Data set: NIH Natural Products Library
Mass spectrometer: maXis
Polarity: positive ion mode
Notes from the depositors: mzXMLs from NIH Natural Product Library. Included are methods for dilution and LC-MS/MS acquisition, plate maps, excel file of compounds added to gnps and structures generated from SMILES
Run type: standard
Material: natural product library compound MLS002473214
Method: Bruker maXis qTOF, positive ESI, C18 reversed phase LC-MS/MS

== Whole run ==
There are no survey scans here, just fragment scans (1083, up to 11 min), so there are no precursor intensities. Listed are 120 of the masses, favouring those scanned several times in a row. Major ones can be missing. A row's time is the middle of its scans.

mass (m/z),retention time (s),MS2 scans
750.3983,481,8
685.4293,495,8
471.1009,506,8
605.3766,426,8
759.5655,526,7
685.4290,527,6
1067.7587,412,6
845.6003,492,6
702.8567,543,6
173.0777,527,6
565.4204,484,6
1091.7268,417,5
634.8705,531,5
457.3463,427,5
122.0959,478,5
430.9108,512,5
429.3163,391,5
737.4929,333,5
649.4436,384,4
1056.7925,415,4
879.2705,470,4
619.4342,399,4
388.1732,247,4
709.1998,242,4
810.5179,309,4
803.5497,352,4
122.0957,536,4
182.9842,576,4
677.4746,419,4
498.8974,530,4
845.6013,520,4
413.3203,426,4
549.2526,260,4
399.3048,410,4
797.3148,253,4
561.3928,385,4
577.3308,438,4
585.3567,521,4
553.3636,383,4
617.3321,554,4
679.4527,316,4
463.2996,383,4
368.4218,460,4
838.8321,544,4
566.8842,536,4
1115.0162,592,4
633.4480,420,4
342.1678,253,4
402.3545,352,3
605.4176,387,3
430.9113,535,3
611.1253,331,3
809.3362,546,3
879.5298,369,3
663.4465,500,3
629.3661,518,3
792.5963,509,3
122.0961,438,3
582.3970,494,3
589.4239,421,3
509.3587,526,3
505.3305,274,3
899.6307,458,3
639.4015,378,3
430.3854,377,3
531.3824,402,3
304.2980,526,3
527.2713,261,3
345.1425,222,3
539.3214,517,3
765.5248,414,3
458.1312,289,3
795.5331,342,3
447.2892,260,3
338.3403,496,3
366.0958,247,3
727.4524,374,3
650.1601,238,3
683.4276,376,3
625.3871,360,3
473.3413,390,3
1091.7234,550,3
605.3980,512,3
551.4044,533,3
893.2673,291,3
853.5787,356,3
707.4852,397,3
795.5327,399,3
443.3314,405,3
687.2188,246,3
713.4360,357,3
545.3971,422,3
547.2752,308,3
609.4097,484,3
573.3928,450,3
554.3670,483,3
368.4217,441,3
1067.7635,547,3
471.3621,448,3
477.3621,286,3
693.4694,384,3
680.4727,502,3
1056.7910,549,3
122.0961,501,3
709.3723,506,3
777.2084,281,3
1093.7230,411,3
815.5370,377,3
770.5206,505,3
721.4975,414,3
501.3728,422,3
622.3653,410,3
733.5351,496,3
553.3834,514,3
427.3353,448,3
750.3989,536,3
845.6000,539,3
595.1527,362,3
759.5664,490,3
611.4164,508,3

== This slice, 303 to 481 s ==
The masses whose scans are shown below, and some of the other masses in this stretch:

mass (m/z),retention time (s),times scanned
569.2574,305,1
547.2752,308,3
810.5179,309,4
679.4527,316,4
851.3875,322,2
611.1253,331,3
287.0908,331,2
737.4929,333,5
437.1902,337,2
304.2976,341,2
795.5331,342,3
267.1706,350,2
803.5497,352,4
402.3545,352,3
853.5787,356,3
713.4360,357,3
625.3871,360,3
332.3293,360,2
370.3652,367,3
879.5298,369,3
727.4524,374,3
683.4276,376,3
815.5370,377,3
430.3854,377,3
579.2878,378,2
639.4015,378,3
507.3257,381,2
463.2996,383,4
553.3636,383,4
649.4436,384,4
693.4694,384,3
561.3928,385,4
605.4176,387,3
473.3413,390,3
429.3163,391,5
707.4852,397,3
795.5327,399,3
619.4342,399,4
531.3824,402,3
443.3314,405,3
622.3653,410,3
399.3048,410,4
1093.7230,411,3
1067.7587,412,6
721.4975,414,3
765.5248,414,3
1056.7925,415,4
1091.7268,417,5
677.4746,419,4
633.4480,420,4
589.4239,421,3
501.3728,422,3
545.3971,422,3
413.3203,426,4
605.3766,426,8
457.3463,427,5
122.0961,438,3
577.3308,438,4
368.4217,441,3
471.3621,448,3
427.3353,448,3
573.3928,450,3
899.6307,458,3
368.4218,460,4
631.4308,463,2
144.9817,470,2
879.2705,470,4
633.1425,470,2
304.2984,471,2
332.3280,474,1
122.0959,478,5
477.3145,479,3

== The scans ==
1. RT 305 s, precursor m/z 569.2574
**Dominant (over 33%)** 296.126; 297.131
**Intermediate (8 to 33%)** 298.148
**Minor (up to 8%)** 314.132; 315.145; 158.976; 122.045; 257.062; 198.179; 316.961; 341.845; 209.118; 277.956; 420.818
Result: Best ion formula, uncertain: C32H38N2NaO6+. Another ion of the same compound would help confirm this. Estimated probability 0.87.

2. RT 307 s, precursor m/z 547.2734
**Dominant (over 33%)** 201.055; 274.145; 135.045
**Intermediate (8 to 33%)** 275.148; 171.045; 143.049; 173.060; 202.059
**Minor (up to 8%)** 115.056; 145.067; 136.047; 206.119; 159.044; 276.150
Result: Fragments: 274.145 C16H20NO3+, 201.055 C12H9O3+, 135.045 C8H7O2+. The ion is C32H39N2O6+. Estimated probability 0.98. Likely class: Benzodioxoles.

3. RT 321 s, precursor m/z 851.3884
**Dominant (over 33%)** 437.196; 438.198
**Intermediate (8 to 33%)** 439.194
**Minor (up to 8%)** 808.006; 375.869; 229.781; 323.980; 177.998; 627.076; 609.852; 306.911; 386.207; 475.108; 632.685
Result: Best ion formula, uncertain: C48H60NaO12+. This scan alone may not settle the call. Estimated probability 0.75.

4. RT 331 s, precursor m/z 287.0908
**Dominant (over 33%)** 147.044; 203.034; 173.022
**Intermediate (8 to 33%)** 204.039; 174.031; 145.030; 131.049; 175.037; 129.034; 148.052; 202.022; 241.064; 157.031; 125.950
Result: Ion C16H15O5+, likely [M+H]+ of C16H14O5; structure open. Estimated probability 0.90.
Chance of each structure for C16H14O5 [M+H]+:
Heraclenin, CC1(C)OC1COc1c2occc2cc2ccc(=O)oc12 (0.07)
HY-N3480, C=C(C)C(O)COc1c2occc2cc2ccc(=O)oc12 (0.06)
Oxypeucedanin, CC1(C)OC1COc1c2ccoc2cc2oc(=O)ccc12 (0.06)
9-(2-hydroxy-3-methylbut-2-enoxy)furo[3,2-g]chromen-7-one, CC(C)=C(O)COc1c2occc2cc2ccc(=O)oc12 (0.03)
none of these (0.78)

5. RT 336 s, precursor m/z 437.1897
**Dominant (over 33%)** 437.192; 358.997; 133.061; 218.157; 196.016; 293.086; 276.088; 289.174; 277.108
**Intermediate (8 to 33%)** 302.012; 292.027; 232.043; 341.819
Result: Best ion formula, uncertain: C24H30NaO6+. Another ion of the same compound would help confirm this. Some main peaks are unassigned, so the spectrum may be mixed.

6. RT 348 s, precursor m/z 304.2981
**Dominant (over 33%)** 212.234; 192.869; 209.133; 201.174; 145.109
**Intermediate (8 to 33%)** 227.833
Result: Best ion formula, uncertain: C21H38N+. This scan alone may not settle the call. Some main peaks are unassigned, so the spectrum may be mixed.

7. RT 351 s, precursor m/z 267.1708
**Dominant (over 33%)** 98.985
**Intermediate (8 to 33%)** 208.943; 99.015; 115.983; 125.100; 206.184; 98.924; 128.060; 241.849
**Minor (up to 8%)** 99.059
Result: Best ion formula, uncertain: C12H28O4P+. Estimated probability 0.88. Likely class: Organic phosphoric acids and derivatives.
Chance of each structure for C12H27O4P [M+H]+:
Tributyl phosphate, CCCCOP(=O)(OCCCC)OCCCC (0.16)
Triisobutyl phosphate, CC(C)COP(=O)(OCC(C)C)OCC(C)C (0.03)
none of these (0.81)

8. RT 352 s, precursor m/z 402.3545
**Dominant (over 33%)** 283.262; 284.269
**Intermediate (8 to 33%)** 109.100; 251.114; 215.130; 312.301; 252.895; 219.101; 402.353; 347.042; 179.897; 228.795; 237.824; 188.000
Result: Best ion formula, uncertain: C23H48NO4+. This scan alone may not settle the call.

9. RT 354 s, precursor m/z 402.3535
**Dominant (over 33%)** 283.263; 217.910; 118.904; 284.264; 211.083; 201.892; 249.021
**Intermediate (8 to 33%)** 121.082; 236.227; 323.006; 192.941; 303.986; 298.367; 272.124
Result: Best ion formula, uncertain: C23H48NO4+. This scan alone may not settle the call. Some main peaks are unassigned, so the spectrum may be mixed.

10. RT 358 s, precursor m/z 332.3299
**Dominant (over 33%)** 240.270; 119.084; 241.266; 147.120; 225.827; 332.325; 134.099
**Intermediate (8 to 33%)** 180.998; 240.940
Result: Assigned product ions: 240.270 C16H34N+, 134.099 C9H12N+. Tentatively Benzyl-dimethyl-tetradecylammonium, CCCCCCCCCCCCCC[N+](C)(C)Cc1ccccc1 or a related isomer (C23H42N, [M]+). Some main peaks are unassigned, so the spectrum may be mixed.

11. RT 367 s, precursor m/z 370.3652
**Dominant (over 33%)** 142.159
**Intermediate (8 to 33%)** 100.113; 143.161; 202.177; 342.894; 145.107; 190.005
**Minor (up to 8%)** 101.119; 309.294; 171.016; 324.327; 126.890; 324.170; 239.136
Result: Best ion formula, uncertain: C23H48NO2+. This scan alone may not settle the call. Estimated probability 0.81.

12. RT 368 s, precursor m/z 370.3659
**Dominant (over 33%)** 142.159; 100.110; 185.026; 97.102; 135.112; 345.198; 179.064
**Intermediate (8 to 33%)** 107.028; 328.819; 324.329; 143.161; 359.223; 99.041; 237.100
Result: Best ion formula, uncertain: C23H48NO2+. This scan alone may not settle the call. Some main peaks are unassigned, so the spectrum may be mixed.

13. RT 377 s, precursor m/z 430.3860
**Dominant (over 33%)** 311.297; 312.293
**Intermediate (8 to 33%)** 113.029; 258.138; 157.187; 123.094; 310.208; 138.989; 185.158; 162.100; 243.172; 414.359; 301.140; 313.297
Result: Best ion formula, uncertain: C25H52NO4+. This scan alone may not settle the call.

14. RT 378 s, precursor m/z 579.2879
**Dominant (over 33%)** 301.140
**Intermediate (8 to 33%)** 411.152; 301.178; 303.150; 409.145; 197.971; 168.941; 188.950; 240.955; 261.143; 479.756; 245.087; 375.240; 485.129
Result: Best ion formula, uncertain: C32H44NaO8+. This scan alone may not settle the call. Some main peaks are unassigned, so the spectrum may be mixed.

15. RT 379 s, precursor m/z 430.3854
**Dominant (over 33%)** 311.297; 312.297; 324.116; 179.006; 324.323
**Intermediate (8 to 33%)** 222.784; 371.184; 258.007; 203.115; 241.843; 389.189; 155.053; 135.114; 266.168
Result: Best ion formula, uncertain: C25H52NO4+. This scan alone may not settle the call. Some main peaks are unassigned, so the spectrum may be mixed.

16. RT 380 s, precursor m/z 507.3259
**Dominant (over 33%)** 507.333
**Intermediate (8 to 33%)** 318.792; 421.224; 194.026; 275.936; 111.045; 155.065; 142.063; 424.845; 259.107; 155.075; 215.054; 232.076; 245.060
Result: Best ion formula, uncertain: C29H47O7+. This scan alone may not settle the call. Some main peaks are unassigned, so the spectrum may be mixed.

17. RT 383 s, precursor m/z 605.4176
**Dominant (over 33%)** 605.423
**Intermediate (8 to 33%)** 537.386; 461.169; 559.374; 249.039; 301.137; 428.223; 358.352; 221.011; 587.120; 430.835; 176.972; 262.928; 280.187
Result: Mass differences fit C2H6O to 559.374. Best ion formula, uncertain: C30H62NaO10+. Another ion of the same compound would help confirm this.

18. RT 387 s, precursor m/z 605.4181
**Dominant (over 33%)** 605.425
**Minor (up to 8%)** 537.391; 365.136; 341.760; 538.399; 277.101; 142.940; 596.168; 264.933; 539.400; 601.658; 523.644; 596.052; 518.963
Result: Best ion formula, uncertain: C30H62NaO10+. Another ion of the same compound would help confirm this.

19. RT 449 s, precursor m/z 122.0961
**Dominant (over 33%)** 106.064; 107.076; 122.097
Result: [M+H]+ of C8H11N; best candidate, uncertain: N,N-Dimethylaniline, CN(C)c1ccccc1. Estimated probability 0.58. Likely class: Pyridines and derivatives.
Chance of each structure for C8H11N [M+H]+:
N,N-Dimethylaniline, CN(C)c1ccccc1 (0.58)
2,4,6-Trimethylpyridine, Cc1cc(C)nc(C)c1 (0.05)
none of these (0.37)

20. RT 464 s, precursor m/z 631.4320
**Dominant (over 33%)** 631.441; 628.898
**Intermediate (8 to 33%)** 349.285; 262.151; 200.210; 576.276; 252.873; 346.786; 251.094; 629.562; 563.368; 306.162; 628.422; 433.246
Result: Mass differences fit C5H8 to 563.368.

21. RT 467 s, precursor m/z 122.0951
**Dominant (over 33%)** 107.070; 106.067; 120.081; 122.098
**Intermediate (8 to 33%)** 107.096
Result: The ion is C8H12N+. This scan alone may not settle the call.

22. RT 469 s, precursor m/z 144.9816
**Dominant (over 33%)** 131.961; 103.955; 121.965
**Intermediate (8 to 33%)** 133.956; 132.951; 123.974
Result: Likely iron adduct ion: FeC3H7NO2+. Estimated probability 0.95.

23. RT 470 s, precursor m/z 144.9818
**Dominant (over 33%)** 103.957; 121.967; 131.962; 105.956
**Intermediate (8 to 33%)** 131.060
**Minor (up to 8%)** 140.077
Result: Best ion formula, uncertain: C5H2N2NaS+. This scan alone may not settle the call. Some main peaks are unassigned, so the spectrum may be mixed.

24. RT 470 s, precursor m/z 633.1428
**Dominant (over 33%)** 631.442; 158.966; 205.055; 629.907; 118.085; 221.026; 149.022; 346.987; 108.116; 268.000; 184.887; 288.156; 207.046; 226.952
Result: Best ion formula, uncertain: C27H30NaO16+. This scan alone may not settle the call. Some main peaks are unassigned, so the spectrum may be mixed.

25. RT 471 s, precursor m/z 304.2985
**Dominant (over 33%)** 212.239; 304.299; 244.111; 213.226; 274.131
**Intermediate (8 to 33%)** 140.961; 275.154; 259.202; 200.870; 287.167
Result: Best ion formula, uncertain: C21H38N+. Some main peaks are unassigned, so the spectrum may be mixed.

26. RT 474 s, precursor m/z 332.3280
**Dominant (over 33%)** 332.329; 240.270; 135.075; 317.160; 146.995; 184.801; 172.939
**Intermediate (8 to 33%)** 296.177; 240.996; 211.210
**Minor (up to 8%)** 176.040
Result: Best ion formula, uncertain: C23H42N+. This scan alone may not settle the call. Some main peaks are unassigned, so the spectrum may be mixed.

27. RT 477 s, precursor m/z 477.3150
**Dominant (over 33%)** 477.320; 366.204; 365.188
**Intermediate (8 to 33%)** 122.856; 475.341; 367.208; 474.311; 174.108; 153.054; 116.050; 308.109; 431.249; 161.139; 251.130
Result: Best ion formula, uncertain: C26H46NaO6+. This scan alone may not settle the call. Some main peaks are unassigned, so the spectrum may be mixed.

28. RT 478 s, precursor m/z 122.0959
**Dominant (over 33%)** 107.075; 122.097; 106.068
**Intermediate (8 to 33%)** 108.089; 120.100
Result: Best ion formula, uncertain: C8H12N+. Some main peaks are unassigned, so the spectrum may be mixed.

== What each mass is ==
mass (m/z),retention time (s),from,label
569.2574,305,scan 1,tentatively C32H38N2NaO6+
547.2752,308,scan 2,C32H39N2O6+
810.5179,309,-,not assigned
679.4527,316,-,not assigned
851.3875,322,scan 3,tentatively C48H60NaO12+
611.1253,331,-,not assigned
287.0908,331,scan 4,probably C16H14O5 [M+H]+
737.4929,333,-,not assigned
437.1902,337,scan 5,tentatively C24H30NaO6+ (the spectrum may be mixed)
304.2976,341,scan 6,tentatively C21H38N+ (the spectrum may be mixed)
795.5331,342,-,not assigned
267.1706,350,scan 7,tentatively C12H28O4P+
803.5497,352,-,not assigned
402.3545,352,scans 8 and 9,tentatively C23H48NO4+
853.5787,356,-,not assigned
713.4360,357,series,"likely an ethoxylated polymer, one of a series with steps of C2H4O"
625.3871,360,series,"likely an ethoxylated polymer, one of a series with steps of C2H4O"
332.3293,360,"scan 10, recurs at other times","tentatively Benzyl-dimethyl-tetradecylammonium or an isomer, C23H42N [M]+ (the spectrum may be mixed), usually a lab contaminant (perhaps background, or a peak's tail)"
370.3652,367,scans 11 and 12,tentatively C23H48NO2+
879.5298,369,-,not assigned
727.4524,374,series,"likely an ethoxylated polymer, one of a series with steps of C2H4O"
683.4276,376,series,"likely an ethoxylated polymer, one of a series with steps of C2H4O"
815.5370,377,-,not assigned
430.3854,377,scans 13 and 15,tentatively C25H52NO4+
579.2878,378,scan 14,tentatively C32H44NaO8+ (the spectrum may be mixed)
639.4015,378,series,"likely an ethoxylated polymer, one of a series with steps of C2H4O"
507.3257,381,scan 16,"tentatively C29H47O7+ (the spectrum may be mixed), in a PEG-type series, so probably a contaminant"
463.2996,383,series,"likely an ethoxylated polymer, one of a series with steps of C2H4O"
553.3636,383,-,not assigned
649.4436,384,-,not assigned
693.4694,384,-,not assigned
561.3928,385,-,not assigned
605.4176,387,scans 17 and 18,tentatively C30H62NaO10+
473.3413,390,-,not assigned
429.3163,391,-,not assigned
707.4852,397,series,"likely an ethoxylated polymer, one of a series with steps of C2H4O"
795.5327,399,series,"likely an ethoxylated polymer, one of a series with steps of C2H4O"
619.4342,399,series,"likely an ethoxylated polymer, one of a series with steps of C2H4O"
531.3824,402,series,"likely an ethoxylated polymer, one of a series with steps of C2H4O"
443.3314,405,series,"likely an ethoxylated polymer, one of a series with steps of C2H4O"
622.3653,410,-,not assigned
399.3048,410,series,"likely an ethoxylated polymer, one of a series with steps of C2H4O"
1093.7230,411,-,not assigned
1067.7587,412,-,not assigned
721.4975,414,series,"likely an ethoxylated polymer, one of a series with steps of C2H4O"
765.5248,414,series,"likely an ethoxylated polymer, one of a series with steps of C2H4O"
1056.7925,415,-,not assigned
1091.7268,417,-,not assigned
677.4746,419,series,"likely an ethoxylated polymer, one of a series with steps of C2H4O"
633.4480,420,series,"likely an ethoxylated polymer, one of a series with steps of C2H4O"
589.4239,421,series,"likely an ethoxylated polymer, one of a series with steps of C2H4O"
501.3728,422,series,"likely an ethoxylated polymer, one of a series with steps of C2H4O"
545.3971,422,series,"likely an ethoxylated polymer, one of a series with steps of C2H4O"
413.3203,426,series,"likely an ethoxylated polymer, one of a series with steps of C2H4O"
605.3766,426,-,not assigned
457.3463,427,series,"likely an ethoxylated polymer, one of a series with steps of C2H4O"
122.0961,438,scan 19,"tentatively N,N-Dimethylaniline, C8H11N [M+H]+, usually a lab contaminant"
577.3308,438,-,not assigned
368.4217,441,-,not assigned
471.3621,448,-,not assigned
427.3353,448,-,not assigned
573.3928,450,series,"likely an ethoxylated polymer, one of a series with steps of C2H4O"
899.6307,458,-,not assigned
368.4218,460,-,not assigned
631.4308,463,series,"likely an ethoxylated polymer, one of a series with steps of C2H4O"
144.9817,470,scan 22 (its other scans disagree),probably an iron adduct ion
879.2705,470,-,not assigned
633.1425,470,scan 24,tentatively C27H30NaO16+ (the spectrum may be mixed)
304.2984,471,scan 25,tentatively C21H38N+ (the spectrum may be mixed)
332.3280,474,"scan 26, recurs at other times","tentatively C23H42N+ (the spectrum may be mixed) (perhaps background, or a peak's tail)"
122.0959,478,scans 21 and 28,probably C8H12N+
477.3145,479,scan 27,tentatively C26H46NaO6+ (the spectrum may be mixed)